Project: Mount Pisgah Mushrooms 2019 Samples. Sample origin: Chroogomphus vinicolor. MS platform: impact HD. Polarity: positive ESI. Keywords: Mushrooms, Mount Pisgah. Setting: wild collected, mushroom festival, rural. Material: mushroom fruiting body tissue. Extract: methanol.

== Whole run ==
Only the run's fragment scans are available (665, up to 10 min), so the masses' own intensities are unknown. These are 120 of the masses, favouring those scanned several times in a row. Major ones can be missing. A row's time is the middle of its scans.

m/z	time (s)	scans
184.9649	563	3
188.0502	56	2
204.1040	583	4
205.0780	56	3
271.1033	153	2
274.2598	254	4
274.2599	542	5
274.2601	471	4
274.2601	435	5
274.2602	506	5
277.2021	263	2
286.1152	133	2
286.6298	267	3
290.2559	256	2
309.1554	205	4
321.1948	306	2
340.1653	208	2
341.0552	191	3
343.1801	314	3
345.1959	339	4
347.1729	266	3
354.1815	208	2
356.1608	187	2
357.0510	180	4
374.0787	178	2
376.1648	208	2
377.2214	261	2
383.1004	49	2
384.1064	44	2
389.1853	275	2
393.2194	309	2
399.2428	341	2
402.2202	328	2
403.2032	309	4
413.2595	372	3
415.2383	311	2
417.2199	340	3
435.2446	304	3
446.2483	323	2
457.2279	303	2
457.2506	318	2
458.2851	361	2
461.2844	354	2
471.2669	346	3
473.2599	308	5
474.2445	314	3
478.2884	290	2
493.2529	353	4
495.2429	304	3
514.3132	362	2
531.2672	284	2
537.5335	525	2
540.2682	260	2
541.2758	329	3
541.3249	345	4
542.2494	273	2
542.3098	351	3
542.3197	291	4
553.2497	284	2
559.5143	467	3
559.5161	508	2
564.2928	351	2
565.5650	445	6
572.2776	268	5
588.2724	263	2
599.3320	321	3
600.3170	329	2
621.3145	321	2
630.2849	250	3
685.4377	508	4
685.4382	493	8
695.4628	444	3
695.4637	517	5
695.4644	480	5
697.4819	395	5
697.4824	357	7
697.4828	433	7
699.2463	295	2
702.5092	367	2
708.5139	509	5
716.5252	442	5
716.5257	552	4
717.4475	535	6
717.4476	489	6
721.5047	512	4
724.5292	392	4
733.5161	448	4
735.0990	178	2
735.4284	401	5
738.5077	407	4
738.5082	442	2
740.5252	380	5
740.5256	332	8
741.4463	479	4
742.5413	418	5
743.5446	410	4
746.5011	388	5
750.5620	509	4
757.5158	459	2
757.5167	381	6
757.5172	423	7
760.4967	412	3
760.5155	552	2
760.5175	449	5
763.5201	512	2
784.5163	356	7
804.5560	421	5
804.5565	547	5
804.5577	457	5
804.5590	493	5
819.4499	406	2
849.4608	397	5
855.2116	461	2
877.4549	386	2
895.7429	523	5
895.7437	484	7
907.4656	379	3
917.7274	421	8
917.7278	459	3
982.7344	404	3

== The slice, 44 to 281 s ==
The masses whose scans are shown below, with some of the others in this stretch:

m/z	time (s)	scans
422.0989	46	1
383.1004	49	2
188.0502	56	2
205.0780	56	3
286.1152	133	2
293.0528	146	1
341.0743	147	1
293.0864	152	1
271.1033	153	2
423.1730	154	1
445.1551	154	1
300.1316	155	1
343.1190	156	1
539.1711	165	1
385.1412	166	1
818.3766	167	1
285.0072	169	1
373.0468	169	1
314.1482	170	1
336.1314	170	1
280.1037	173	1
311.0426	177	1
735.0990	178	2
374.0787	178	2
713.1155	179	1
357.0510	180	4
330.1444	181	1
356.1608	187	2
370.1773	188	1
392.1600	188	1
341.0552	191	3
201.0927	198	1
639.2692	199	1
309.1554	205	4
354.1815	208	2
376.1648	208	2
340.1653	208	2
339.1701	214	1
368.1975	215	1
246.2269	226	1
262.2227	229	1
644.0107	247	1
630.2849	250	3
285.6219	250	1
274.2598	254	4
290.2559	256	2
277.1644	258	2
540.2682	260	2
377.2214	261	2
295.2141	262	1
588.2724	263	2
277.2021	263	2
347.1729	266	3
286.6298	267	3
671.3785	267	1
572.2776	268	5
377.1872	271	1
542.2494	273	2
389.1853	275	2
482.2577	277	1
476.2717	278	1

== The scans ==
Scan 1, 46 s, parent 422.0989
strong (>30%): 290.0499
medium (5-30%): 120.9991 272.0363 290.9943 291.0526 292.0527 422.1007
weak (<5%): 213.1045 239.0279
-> Tentative formulas, best first: C19H18F2N3O4S+ 0.18.

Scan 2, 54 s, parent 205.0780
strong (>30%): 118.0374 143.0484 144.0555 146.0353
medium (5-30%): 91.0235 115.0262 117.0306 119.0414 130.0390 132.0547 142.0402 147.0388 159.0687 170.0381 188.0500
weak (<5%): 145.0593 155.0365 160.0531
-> Mass differences fit NH3 to 188.0500.

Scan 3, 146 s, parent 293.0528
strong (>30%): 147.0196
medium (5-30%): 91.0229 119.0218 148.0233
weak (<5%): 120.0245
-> Tentative formulas, best first: C11H9N4O6+ 0.11.

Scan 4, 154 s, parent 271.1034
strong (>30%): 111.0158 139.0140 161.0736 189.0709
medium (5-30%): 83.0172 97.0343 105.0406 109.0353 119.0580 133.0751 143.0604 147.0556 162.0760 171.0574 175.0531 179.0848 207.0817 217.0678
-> Fragments with one fitting formula: 143.0604 C9H7N2+, 139.0140 C5H3N2O3+.

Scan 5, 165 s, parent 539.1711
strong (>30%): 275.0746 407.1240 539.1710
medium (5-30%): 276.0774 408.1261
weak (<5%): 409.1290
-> Tentative formulas, best first: C24H31N2O10S+ 0.19.

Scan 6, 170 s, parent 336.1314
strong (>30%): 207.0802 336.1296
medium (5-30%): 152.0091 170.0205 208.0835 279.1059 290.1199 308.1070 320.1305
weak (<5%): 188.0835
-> Not annotated.

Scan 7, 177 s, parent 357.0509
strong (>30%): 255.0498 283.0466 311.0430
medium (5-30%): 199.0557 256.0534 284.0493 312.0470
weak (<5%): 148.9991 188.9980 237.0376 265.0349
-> Tentative formulas, best first: C15H18ClN2O2S2+ 0.19.

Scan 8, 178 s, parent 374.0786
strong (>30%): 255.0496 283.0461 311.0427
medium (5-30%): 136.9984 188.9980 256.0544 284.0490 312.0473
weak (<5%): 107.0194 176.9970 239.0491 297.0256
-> Tentative formulas, best first: C15H15F3N3O3S+ 0.90. If right, neutral C15H14F3N3O3S, [M+H]+. Under C15H15F3N3O3S+: assigned ions: 255.0496 C12H12FO3S+, 176.9970 C7H4F3S+.

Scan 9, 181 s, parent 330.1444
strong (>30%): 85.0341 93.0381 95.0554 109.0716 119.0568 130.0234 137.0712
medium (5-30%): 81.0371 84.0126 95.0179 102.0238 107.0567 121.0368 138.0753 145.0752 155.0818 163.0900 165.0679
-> Tentative composition C17H20N3O4+. A better scan would help confirm this. Some main peaks are unassigned, so the spectrum may be mixed.

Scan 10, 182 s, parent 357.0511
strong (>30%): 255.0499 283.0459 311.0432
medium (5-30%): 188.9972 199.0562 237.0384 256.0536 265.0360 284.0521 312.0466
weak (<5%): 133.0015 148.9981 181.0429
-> Tentative formulas, best first: C12H13N4O7S+ 0.53. If right, neutral C12H12N4O7S, [M+H]+. Under C12H13N4O7S+: peaks explained: 311.0432 C11H11N4O5S+, 188.9972 C5H5N2O4S+.

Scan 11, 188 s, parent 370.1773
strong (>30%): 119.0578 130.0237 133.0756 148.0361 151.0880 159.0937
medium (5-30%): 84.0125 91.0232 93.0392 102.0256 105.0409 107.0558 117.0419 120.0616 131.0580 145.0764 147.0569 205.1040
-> Tentative composition C20H24N3O4+.

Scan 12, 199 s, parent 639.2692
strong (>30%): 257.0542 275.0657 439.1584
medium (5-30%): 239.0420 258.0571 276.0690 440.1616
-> Level 4: C35H37F3N2O6 | [M+H]+.
Annotated peaks: 257.0542 C11H8F3N2O2+

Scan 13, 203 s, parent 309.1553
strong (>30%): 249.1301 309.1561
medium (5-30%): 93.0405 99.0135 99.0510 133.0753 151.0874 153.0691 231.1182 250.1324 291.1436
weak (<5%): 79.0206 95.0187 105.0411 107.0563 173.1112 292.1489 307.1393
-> Mass differences fit H2O to 291.1436. Fragments with one fitting formula: 133.0753 C8H9N2+.

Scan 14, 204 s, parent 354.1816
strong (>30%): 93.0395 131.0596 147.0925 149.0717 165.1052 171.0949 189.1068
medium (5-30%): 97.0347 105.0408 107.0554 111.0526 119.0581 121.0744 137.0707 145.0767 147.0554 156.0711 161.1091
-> Ion C20H24N3O3+, likely [M+H]+ of C20H23N3O3; structure open. Some main peaks are unassigned, so the spectrum may be mixed.

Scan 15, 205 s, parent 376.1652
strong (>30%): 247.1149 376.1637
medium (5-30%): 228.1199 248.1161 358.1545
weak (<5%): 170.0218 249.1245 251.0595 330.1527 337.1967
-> Elutes with scan 14, and together they fit one molecule, C20H23N3O3, as [M+H]+ there and [M+Na]+ here. So this ion is probably C20H23N3NaO3+.

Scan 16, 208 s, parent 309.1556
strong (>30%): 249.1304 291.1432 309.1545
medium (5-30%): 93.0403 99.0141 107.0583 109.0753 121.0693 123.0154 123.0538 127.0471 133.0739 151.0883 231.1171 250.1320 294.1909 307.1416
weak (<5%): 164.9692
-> Mass differences fit H2O to 291.1432. Fragments with one fitting formula: 109.0753 C6H9N2+.

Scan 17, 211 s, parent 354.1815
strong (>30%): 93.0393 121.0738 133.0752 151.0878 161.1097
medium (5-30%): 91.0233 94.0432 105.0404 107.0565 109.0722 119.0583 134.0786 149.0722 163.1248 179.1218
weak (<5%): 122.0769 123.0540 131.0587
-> Ion C20H24N3O3+, likely [M+H]+ of C20H23N3O3; structure open.

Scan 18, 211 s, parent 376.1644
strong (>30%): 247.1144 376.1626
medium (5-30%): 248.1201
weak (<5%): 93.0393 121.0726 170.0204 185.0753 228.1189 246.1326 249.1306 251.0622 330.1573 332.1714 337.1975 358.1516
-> Comes out with scan 14, and together they fit one molecule, C20H23N3O3, as [M+H]+ there and [M+Na]+ here. That would make the ion C20H23N3NaO3+.

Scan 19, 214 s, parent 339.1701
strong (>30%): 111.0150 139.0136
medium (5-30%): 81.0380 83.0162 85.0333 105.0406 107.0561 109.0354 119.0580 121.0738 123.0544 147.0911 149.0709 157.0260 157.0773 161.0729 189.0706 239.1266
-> Fragments with one fitting formula: 147.0911 C9H11N2+, 139.0136 C5H3N2O3+.

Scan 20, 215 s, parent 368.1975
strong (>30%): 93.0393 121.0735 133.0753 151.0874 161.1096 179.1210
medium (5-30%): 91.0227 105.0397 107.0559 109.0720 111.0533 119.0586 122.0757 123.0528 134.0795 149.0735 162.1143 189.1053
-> Tentative composition C21H26N3O3+.

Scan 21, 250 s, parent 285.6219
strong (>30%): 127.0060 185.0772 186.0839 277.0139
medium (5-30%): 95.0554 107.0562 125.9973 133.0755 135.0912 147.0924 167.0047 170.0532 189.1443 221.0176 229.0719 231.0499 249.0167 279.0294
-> Not annotated.

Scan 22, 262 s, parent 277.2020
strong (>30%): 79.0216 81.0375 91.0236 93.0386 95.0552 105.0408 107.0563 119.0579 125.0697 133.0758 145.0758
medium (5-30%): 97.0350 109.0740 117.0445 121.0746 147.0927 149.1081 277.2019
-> Fragments with one fitting formula: 145.0758 C9H9N2+, 133.0758 C8H9N2+, 117.0445 C7H5N2+.

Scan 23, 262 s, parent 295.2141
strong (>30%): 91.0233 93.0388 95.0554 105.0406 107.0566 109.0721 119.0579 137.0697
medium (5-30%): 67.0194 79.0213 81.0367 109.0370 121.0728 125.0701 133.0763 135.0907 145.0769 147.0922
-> Fragments with one fitting formula: 133.0763 C8H9N2+.

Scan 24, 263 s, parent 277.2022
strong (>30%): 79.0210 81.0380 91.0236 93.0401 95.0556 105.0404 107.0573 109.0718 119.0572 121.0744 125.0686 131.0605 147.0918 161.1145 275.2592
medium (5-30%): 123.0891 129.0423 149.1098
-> Fragments with one fitting formula: 147.0918 C9H11N2+, 131.0605 C8H7N2+.

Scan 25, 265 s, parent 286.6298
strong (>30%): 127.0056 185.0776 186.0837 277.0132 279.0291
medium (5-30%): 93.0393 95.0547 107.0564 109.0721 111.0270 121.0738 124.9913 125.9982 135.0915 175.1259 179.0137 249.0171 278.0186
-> No confident match or formula.

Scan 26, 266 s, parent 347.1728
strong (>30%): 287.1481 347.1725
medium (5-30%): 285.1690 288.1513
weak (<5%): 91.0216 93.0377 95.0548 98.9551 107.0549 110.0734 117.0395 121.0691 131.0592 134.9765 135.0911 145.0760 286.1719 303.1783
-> Fragments with one fitting formula: 145.0760 C9H9N2+, 135.0911 C8H11N2+.

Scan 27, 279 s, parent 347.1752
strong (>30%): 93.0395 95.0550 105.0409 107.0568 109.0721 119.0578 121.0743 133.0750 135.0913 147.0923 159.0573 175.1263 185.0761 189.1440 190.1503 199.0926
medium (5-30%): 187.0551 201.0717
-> Fragments with one fitting formula: 135.0913 C8H11N2+.

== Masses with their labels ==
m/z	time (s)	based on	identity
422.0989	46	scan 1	not assigned
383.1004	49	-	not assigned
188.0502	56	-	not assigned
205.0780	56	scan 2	not assigned
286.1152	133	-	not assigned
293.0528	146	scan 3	not assigned
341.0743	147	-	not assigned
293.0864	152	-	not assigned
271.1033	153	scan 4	not assigned
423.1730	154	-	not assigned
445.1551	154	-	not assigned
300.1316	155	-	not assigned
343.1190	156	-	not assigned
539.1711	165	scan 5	not assigned
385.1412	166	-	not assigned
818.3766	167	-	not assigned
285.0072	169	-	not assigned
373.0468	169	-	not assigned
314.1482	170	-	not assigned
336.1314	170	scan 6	not assigned
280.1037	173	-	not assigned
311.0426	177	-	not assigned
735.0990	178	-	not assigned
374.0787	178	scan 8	not assigned
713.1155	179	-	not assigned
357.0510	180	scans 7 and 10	not assigned
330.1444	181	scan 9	tentatively C17H20N3O4+ (the spectrum may be mixed)
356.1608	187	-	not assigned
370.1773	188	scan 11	tentatively C20H24N3O4+
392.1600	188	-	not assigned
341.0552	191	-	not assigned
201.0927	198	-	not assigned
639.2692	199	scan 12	probably C35H37F3N2O6 [M+H]+
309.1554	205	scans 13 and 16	not assigned
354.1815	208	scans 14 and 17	probably C20H23N3O3 [M+H]+ (the spectrum may be mixed)
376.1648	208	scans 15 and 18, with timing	probably [M+Na]+ of the molecule that gives 354.1815 (C20H23N3O3)
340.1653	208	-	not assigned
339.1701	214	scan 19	not assigned
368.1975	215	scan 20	tentatively C21H26N3O3+
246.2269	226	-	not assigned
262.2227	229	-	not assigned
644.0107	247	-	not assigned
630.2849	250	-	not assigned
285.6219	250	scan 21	not assigned
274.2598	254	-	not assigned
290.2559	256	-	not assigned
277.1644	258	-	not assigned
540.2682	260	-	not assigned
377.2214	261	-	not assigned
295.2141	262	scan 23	not assigned
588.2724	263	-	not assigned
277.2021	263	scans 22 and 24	not assigned
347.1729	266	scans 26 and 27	not assigned
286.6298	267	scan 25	not assigned
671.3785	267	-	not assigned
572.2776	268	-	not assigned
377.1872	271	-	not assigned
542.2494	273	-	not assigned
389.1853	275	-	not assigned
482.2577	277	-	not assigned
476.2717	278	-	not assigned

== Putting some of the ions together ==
- At 208 s, 2 masses probably come from one molecule, C20H23N3O3: 354.1815 [M+H]+ and 376.1648 [M+Na]+.